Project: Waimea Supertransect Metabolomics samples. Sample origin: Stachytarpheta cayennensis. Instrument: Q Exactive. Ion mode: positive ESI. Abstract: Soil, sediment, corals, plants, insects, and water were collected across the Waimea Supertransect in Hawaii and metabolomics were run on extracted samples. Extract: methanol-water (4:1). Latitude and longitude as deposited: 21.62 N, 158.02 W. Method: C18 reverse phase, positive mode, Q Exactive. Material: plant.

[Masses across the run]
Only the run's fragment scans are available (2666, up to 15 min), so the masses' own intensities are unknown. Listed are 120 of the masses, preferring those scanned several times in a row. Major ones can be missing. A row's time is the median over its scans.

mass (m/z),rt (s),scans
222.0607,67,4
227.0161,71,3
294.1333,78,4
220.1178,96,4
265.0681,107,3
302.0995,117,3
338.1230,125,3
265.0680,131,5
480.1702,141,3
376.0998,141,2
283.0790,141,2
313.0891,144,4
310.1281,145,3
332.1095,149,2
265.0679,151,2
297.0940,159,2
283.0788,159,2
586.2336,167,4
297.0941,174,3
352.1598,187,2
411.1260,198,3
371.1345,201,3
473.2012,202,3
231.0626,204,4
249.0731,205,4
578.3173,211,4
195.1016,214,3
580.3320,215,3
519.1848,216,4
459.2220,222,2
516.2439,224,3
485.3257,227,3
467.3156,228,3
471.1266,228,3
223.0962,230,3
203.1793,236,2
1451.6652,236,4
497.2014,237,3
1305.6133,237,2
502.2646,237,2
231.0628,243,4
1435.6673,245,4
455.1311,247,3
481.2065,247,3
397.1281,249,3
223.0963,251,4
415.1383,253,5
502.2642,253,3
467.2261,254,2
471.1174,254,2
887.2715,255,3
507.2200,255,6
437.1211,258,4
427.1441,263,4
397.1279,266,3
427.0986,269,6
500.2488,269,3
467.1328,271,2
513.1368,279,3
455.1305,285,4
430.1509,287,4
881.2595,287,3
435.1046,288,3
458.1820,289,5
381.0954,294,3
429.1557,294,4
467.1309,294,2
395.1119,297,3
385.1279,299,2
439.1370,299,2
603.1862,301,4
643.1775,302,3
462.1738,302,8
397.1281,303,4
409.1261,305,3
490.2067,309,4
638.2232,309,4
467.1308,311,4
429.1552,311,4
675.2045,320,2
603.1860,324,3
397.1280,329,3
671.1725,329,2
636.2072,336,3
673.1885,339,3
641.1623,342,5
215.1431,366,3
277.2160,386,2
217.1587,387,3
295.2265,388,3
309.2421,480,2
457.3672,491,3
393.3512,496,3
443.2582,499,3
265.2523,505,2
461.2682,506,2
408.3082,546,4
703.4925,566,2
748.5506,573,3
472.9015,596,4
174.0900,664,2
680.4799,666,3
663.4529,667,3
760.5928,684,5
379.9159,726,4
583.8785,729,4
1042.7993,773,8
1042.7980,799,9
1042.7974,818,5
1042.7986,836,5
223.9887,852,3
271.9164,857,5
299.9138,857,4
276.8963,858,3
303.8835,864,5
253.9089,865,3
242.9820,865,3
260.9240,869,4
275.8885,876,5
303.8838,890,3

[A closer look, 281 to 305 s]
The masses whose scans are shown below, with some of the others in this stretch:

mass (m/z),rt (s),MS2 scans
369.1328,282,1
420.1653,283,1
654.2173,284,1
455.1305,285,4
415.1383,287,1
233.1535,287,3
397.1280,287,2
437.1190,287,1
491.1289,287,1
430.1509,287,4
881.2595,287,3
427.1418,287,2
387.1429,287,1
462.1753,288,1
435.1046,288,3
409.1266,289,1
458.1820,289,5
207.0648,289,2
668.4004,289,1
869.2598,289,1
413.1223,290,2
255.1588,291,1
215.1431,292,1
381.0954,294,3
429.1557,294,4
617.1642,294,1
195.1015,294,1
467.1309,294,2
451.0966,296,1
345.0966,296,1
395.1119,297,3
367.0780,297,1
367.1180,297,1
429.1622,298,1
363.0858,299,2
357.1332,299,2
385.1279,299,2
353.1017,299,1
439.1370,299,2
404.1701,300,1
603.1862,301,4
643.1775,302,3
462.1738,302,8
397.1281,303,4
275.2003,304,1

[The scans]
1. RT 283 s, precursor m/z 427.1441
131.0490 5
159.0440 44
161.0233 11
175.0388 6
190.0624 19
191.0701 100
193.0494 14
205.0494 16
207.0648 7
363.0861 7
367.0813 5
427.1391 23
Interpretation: C16H27O13+ fits the precursor's mass; [M+H]+ of C16H26O13. Structure not assigned.
Assigned peaks:
- m/z 131.0490 C9H7O+
- m/z 159.0440 C10H7O2+
- m/z 161.0233 C9H5O3+
- m/z 175.0388 C10H7O3+
- m/z 190.0624 C11H10O3+•
- m/z 191.0701 C11H11O3+
- m/z 193.0494 C10H9O4+
- m/z 205.0494 C11H9O4+
- m/z 207.0648 C11H11O4+

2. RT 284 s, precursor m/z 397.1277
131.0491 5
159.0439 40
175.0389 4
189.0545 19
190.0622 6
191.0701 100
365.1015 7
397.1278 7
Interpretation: Composition C22H21O7+; not identified further.
Assigned peaks:
- m/z 131.0491 C9H7O+
- m/z 159.0439 C10H7O2+
- m/z 175.0389 C10H7O3+
- m/z 189.0545 C11H9O3+
- m/z 191.0701 C11H11O3+
- m/z 365.1015 C21H17O6+ (CH4O lost)
- m/z 397.1278 C22H21O7+ (precursor)

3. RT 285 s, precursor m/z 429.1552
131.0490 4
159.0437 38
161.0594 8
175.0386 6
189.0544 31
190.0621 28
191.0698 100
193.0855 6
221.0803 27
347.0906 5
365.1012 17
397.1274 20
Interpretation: Likely formula C23H24O8 ([M+H]+, ion C23H25O8+).
Possible structures for C23H24O8 [M+H]+ (probability):
- COC(=O)C=Cc1ccc(OCOc2ccc(C=CC(=O)OC)cc2OC)c(OC)c1, p=0.18
- COC(=O)C=Cc1cc(OC)c2c(c1)C(C(=O)OC)C(c1ccc(OC)c(OC)c1)O2, p=0.07
- not listed, p=0.75
Assigned peaks:
- m/z 131.0490 C9H7O+
- m/z 159.0437 C10H7O2+
- m/z 161.0594 C10H9O2+
- m/z 175.0386 C10H7O3+
- m/z 189.0544 C11H9O3+
- m/z 190.0621 C11H10O3+•
- m/z 191.0698 C11H11O3+
- m/z 193.0855 C11H13O3+
- m/z 221.0803 C12H13O4+
- m/z 365.1012 C21H17O6+
- m/z 397.1274 C22H21O7+ (CH4O lost)

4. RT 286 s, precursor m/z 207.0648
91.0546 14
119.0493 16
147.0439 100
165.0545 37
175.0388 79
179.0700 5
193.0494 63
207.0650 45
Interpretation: Composition C11H11O4+; not identified further.
Assigned peaks:
- m/z 91.0546 C7H7+
- m/z 119.0493 C8H7O+ (C3H4O3 lost)
- m/z 147.0439 C9H7O2+ (C2H4O2 lost)
- m/z 165.0545 C9H9O3+ (C2H2O lost)
- m/z 175.0388 C10H7O3+ (CH4O lost)
- m/z 179.0700 C10H11O3+ (CO lost)
- m/z 193.0494 C10H9O4+ (CH2 lost)
- m/z 207.0650 C11H11O4+ (precursor)

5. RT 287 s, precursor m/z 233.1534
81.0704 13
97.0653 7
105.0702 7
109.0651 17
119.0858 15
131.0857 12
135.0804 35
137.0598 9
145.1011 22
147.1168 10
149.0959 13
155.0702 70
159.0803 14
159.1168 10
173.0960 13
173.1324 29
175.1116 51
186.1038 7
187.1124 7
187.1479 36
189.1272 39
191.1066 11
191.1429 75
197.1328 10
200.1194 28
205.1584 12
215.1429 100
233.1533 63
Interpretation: Composition C15H21O2+; not identified further.
Assigned peaks:
- m/z 81.0704 C6H9+
- m/z 97.0653 C6H9O+
- m/z 105.0702 C8H9+
- m/z 109.0651 C7H9O+
- m/z 119.0858 C9H11+
- m/z 131.0857 C10H11+
- m/z 135.0804 C9H11O+ (C6H10O lost)
- m/z 137.0598 C8H9O2+ (C7H12 lost)
- m/z 145.1011 C11H13+ (C4H8O2 lost)
- m/z 147.1168 C11H15+ (C4H6O2 lost)
- m/z 149.0959 C10H13O+ (C5H8O lost)
- m/z 159.0803 C11H11O+ (C4H10O lost)
- m/z 159.1168 C12H15+ (C3H6O2 lost)
- m/z 173.0960 C12H13O+ (C3H8O lost)
- m/z 173.1324 C13H17+ (C2H4O2 lost)
- m/z 175.1116 C12H15O+ (C3H6O lost)
- m/z 187.1124 C13H15O+ (C2H6O lost)
- m/z 187.1479 C14H19+ (CH2O2 lost)
- m/z 189.1272 C13H17O+ (C2H4O lost)
- m/z 191.1066 C12H15O2+ (C3H6 lost)
- m/z 191.1429 C13H19O+ (C2H2O lost)
- m/z 197.1328 C15H17+ (2 H2O lost)
- m/z 200.1194 C14H16O+•
- m/z 205.1584 C14H21O+ (CO lost)
- m/z 215.1429 C15H19O+ (H2O lost)
- m/z 233.1533 C15H21O2+ (precursor)

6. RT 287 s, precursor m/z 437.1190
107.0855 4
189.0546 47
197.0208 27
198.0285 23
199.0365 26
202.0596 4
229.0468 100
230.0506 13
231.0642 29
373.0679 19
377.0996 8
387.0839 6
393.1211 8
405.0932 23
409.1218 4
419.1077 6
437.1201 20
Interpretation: Likely formula C22H22O8 ([M+Na]+, ion C22H22NaO8+).
Assigned peaks:
- m/z 107.0855 C8H11+
- m/z 189.0546 C11H9O3+
- m/z 197.0208 C10H6NaO3+
- m/z 198.0285 C10H7NaO3+•
- m/z 199.0365 C10H8NaO3+
- m/z 229.0468 C11H10NaO4+
- m/z 377.0996 C20H18NaO6+ (C2H4O2 lost)
- m/z 437.1201 C22H22NaO8+ (precursor)

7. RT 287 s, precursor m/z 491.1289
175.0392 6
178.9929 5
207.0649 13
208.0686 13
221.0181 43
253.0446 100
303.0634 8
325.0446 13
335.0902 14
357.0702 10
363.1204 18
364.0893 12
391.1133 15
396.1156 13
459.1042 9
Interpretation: No confident formula. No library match.

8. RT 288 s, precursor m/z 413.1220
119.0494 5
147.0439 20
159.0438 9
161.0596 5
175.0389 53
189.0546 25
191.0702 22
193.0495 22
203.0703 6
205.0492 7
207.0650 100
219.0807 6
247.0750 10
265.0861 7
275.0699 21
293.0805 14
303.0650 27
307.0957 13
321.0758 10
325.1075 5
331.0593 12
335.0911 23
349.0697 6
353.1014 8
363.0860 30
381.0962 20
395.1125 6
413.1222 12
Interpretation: Composition C22H21O8+; not identified further.
Assigned peaks:
- m/z 119.0494 C8H7O+
- m/z 147.0439 C9H7O2+
- m/z 159.0438 C10H7O2+
- m/z 161.0596 C10H9O2+
- m/z 175.0389 C10H7O3+
- m/z 189.0546 C11H9O3+
- m/z 191.0702 C11H11O3+
- m/z 193.0495 C10H9O4+
- m/z 203.0703 C12H11O3+
- m/z 205.0492 C11H9O4+
- m/z 207.0650 C11H11O4+
- m/z 219.0807 C16H11O+
- m/z 247.0750 C17H11O2+
- m/z 265.0861 C17H13O3+
- m/z 275.0699 C18H11O3+
- m/z 293.0805 C18H13O4+
- m/z 303.0650 C19H11O4+
- m/z 321.0758 C19H13O5+ (C3H8O3 lost)
- m/z 325.1075 C19H17O5+ (C3H4O3 lost)
- m/z 335.0911 C20H15O5+ (C2H6O3 lost)
- m/z 353.1014 C20H17O6+ (C2H4O2 lost)
- m/z 363.0860 C21H15O6+
- m/z 381.0962 C21H17O7+ (CH4O lost)
- m/z 395.1125 C22H19O7+ (H2O lost)
- m/z 413.1222 C22H21O8+ (precursor)

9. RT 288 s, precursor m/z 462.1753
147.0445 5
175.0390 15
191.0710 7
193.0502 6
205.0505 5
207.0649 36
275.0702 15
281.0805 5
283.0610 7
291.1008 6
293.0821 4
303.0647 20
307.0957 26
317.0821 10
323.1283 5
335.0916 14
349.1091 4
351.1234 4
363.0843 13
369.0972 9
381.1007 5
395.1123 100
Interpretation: Likely formula C23H24O9 ([M+NH4]+, ion C23H28NO9+).
Assigned peaks:
- m/z 147.0445 C9H7O2+
- m/z 175.0390 C10H7O3+
- m/z 191.0710 C11H11O3+
- m/z 193.0502 C10H9O4+
- m/z 205.0505 C11H9O4+
- m/z 207.0649 C11H11O4+
- m/z 281.0805 C17H13O4+
- m/z 283.0610 C16H11O5+
- m/z 317.0821 C20H13O4+
- m/z 323.1283 C20H19O4+
- m/z 335.0916 C20H15O5+
- m/z 351.1234 C21H19O5+
- m/z 369.0972 C20H17O7+
- m/z 395.1123 C22H19O7+

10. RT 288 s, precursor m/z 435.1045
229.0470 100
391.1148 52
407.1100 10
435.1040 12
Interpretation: Composition C22H20NaO8+; not identified further.
Assigned peaks:
- m/z 229.0470 C11H10NaO4+
- m/z 391.1148 C21H20NaO6+ (CO2 lost)
- m/z 407.1100 C21H20NaO7+ (CO lost)
- m/z 435.1040 C22H20NaO8+ (precursor)

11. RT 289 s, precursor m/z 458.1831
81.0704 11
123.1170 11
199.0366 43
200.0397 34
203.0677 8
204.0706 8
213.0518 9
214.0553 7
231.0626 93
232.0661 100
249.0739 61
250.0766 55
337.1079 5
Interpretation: Small ions: 123.1170 C9H15+, 81.0704 C6H9+. No confident formula. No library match.

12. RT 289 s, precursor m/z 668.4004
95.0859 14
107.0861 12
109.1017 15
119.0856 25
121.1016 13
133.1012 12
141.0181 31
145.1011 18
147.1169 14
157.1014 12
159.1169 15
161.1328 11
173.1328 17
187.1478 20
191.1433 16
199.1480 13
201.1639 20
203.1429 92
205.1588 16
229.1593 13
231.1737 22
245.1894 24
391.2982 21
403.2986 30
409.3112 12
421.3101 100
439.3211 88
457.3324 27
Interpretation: Likely formula C35H54O11 ([M+NH4]+, ion C35H58NO11+).
Assigned peaks:
- m/z 95.0859 C7H11+
- m/z 107.0861 C8H11+
- m/z 109.1017 C8H13+
- m/z 119.0856 C9H11+
- m/z 121.1016 C9H13+
- m/z 133.1012 C10H13+
- m/z 141.0181 C6H5O4+
- m/z 145.1011 C11H13+
- m/z 147.1169 C11H15+
- m/z 157.1014 C12H13+
- m/z 159.1169 C12H15+
- m/z 161.1328 C12H17+
- m/z 173.1328 C13H17+
- m/z 187.1478 C14H19+
- m/z 191.1433 C13H19O+
- m/z 199.1480 C15H19+
- m/z 201.1639 C15H21+
- m/z 203.1429 C14H19O+
- m/z 205.1588 C14H21O+
- m/z 229.1593 C16H21O+
- m/z 231.1737 C16H23O+
- m/z 245.1894 C17H25O+
- m/z 409.3112 C28H41O2+
- m/z 439.3211 C29H43O3+
- m/z 457.3324 C29H45O4+

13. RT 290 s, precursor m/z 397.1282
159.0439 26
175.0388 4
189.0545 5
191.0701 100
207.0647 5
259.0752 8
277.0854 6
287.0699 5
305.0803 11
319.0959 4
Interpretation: Composition C22H21O7+; not identified further.
Possible structures for C22H20O7 [M+H]+ (probability):
- Preussomerin YT2, COC1CCC23Oc4cccc5c4C(Oc4ccc(O)c1c42)(O3)C(OC)CC5=O, p=0.13
- COC(=O)C1=COC2OC3C(=Cc4ccc(C)c(OC)c4)C(=O)OC34C=CC1C24, p=0.03
- not listed, p=0.84
Assigned peaks:
- m/z 159.0439 C10H7O2+
- m/z 175.0388 C10H7O3+
- m/z 189.0545 C11H9O3+
- m/z 191.0701 C11H11O3+
- m/z 207.0647 C11H11O4+
- m/z 259.0752 C18H11O2+
- m/z 277.0854 C18H13O3+
- m/z 287.0699 C19H11O3+
- m/z 305.0803 C19H13O4+ (C3H8O3 lost)
- m/z 319.0959 C20H15O4+ (C2H6O3 lost)

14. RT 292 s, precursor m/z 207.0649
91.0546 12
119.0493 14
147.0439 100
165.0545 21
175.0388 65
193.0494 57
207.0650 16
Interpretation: Composition C11H11O4+; not identified further.
Assigned peaks:
- m/z 91.0546 C7H7+
- m/z 119.0493 C8H7O+ (C3H4O3 lost)
- m/z 147.0439 C9H7O2+ (C2H4O2 lost)
- m/z 165.0545 C9H9O3+ (C2H2O lost)
- m/z 175.0388 C10H7O3+ (CH4O lost)
- m/z 193.0494 C10H9O4+ (CH2 lost)
- m/z 207.0650 C11H11O4+ (precursor)

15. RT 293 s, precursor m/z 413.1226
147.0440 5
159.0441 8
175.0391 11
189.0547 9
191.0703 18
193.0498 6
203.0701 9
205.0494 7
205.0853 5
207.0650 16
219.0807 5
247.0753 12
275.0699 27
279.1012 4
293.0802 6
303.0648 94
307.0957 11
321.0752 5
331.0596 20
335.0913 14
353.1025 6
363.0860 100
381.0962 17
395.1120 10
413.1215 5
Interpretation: Composition C22H21O8+; not identified further.
Assigned peaks:
- m/z 147.0440 C9H7O2+
- m/z 159.0441 C10H7O2+
- m/z 175.0391 C10H7O3+
- m/z 189.0547 C11H9O3+
- m/z 191.0703 C11H11O3+
- m/z 193.0498 C10H9O4+
- m/z 203.0701 C12H11O3+
- m/z 205.0494 C11H9O4+
- m/z 205.0853 C12H13O3+
- m/z 207.0650 C11H11O4+
- m/z 219.0807 C16H11O+
- m/z 247.0753 C17H11O2+
- m/z 275.0699 C18H11O3+
- m/z 279.1012 C18H15O3+
- m/z 303.0648 C19H11O4+
- m/z 321.0752 C19H13O5+ (C3H8O3 lost)
- m/z 331.0596 C20H11O5+
- m/z 335.0913 C20H15O5+ (C2H6O3 lost)
- m/z 353.1025 C20H17O6+ (C2H4O2 lost)
- m/z 363.0860 C21H15O6+
- m/z 381.0962 C21H17O7+ (CH4O lost)
- m/z 395.1120 C22H19O7+ (H2O lost)
- m/z 413.1215 C22H21O8+ (precursor)

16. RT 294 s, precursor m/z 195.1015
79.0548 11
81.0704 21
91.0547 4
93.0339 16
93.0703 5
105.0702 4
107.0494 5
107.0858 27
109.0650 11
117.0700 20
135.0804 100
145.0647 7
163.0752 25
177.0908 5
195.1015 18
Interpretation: Composition C11H15O3+; not identified further.
Assigned peaks:
- m/z 79.0548 C6H7+
- m/z 81.0704 C6H9+
- m/z 91.0547 C7H7+
- m/z 93.0339 C6H5O+
- m/z 93.0703 C7H9+
- m/z 105.0702 C8H9+ (C3H6O3 lost)
- m/z 107.0494 C7H7O+ (C4H8O2 lost)
- m/z 107.0858 C8H11+ (C3H4O3 lost)
- m/z 109.0650 C7H9O+ (C4H6O2 lost)
- m/z 117.0700 C9H9+ (C2H6O3 lost)
- m/z 135.0804 C9H11O+ (C2H4O2 lost)
- m/z 145.0647 C10H9O+
- m/z 163.0752 C10H11O2+ (CH4O lost)
- m/z 177.0908 C11H13O2+ (H2O lost)
- m/z 195.1015 C11H15O3+ (precursor)

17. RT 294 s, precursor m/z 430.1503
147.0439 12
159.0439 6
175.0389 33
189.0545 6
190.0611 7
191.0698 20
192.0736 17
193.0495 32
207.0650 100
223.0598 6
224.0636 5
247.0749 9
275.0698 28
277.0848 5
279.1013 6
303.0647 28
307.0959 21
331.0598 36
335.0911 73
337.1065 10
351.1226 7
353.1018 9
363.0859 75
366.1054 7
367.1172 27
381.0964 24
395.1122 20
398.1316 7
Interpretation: Composition C22H24NO8+; not identified further.
Assigned peaks:
- m/z 147.0439 C9H7O2+
- m/z 159.0439 C10H7O2+
- m/z 175.0389 C10H7O3+
- m/z 189.0545 C11H9O3+
- m/z 191.0698 C11H11O3+
- m/z 193.0495 C10H9O4+
- m/z 207.0650 C11H11O4+
- m/z 223.0598 C11H11O5+
- m/z 247.0749 C17H11O2+
- m/z 279.1013 C18H15O3+
- m/z 303.0647 C19H11O4+
- m/z 307.0959 C19H15O4+
- m/z 331.0598 C20H11O5+
- m/z 335.0911 C20H15O5+
- m/z 337.1065 C20H17O5+ (C2H7NO3 lost)
- m/z 351.1226 C21H19O5+ (CH5NO3 lost)
- m/z 353.1018 C20H17O6+ (C2H7NO2 lost)
- m/z 363.0859 C21H15O6+
- m/z 367.1172 C21H19O6+ (CH5NO2 lost)
- m/z 381.0964 C21H17O7+
- m/z 395.1122 C22H19O7+ (H2O + NH3 lost)

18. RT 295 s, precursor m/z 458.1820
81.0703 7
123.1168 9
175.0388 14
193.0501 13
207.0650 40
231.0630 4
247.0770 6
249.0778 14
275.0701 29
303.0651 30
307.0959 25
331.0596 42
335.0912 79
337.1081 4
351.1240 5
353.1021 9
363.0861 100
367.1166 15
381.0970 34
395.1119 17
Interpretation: Likely formula C24H24O8 ([M+NH4]+, ion C24H28NO8+).
Assigned peaks:
- m/z 81.0703 C6H9+
- m/z 123.1168 C9H15+
- m/z 175.0388 C10H7O3+
- m/z 193.0501 C10H9O4+
- m/z 207.0650 C11H11O4+
- m/z 249.0778 C16H11NO2+•
- m/z 307.0959 C19H15O4+
- m/z 337.1081 C20H17O5+
- m/z 351.1240 C21H19O5+
- m/z 353.1021 C20H17O6+
- m/z 363.0861 C21H15O6+
- m/z 381.0970 C21H17O7+
- m/z 395.1119 C22H19O7+

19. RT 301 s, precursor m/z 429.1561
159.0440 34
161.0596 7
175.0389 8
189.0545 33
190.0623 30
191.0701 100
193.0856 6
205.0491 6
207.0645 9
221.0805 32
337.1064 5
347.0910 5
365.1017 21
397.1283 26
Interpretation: Likely formula C23H24O8 ([M+H]+, ion C23H25O8+).
Possible structures for C23H24O8 [M+H]+ (probability):
- COC(=O)C=Cc1ccc(OCOc2ccc(C=CC(=O)OC)cc2OC)c(OC)c1, p=0.18
- COC(=O)C=Cc1cc(OC)c2c(c1)C(C(=O)OC)C(c1ccc(OC)c(OC)c1)O2, p=0.07
- not listed, p=0.75
Assigned peaks:
- m/z 159.0440 C10H7O2+
- m/z 161.0596 C10H9O2+
- m/z 175.0389 C10H7O3+
- m/z 189.0545 C11H9O3+
- m/z 190.0623 C11H10O3+•
- m/z 191.0701 C11H11O3+
- m/z 193.0856 C11H13O3+
- m/z 205.0491 C11H9O4+
- m/z 207.0645 C11H11O4+
- m/z 221.0805 C12H13O4+
- m/z 337.1064 C20H17O5+ (C3H8O3 lost)
- m/z 347.0910 C21H15O5+
- m/z 365.1017 C21H17O6+
- m/z 397.1283 C22H21O7+ (CH4O lost)

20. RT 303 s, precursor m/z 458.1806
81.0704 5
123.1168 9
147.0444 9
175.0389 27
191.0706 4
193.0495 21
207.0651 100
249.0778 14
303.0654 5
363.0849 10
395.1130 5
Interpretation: Likely formula C24H24O8 ([M+NH4]+, ion C24H28NO8+). A better scan would help confirm this.
Assigned peaks:
- m/z 81.0704 C6H9+
- m/z 123.1168 C9H15+
- m/z 147.0444 C9H7O2+
- m/z 175.0389 C10H7O3+
- m/z 191.0706 C11H11O3+
- m/z 193.0495 C10H9O4+
- m/z 207.0651 C11H11O4+
- m/z 249.0778 C16H11NO2+•
- m/z 395.1130 C22H19O7+

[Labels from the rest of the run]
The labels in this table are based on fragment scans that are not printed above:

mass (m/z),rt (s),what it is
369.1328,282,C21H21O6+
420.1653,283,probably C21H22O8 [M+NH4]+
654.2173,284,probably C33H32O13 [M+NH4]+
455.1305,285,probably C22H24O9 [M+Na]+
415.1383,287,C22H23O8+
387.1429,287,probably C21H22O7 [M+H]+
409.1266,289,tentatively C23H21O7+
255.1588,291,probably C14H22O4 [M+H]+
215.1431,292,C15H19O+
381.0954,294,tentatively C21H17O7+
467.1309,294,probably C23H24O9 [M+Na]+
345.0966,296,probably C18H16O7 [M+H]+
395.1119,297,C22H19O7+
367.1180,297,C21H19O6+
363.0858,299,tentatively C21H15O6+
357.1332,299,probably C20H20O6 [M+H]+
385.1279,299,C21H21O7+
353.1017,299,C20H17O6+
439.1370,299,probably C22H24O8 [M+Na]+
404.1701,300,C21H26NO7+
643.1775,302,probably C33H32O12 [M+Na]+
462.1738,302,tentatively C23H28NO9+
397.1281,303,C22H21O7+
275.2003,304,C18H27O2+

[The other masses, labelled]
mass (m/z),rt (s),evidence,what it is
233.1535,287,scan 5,C15H21O2+
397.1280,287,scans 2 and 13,C22H21O7+
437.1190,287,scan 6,probably C22H22O8 [M+Na]+
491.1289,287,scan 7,unassigned
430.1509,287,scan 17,C22H24NO8+
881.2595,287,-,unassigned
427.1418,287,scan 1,probably C16H26O13 [M+H]+
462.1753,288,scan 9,probably C23H24O9 [M+NH4]+
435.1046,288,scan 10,C22H20NaO8+
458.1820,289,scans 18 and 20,probably C24H24O8 [M+NH4]+
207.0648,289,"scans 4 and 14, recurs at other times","C11H11O4+ (perhaps background, or a peak's tail)"
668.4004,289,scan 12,probably C35H54O11 [M+NH4]+
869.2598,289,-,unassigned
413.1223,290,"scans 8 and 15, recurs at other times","C22H21O8+ (perhaps background, or a peak's tail)"
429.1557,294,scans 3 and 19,probably C23H24O8 [M+H]+
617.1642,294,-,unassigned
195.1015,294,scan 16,C11H15O3+
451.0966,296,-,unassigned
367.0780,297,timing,probably [M+Na]+ of the molecule that gives 345.0966 (C18H16O7)
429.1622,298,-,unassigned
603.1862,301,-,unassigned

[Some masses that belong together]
- At 296 s, 2 masses probably come from one molecule, C18H16O7: 345.0966 [M+H]+ and 367.0780 [M+Na]+.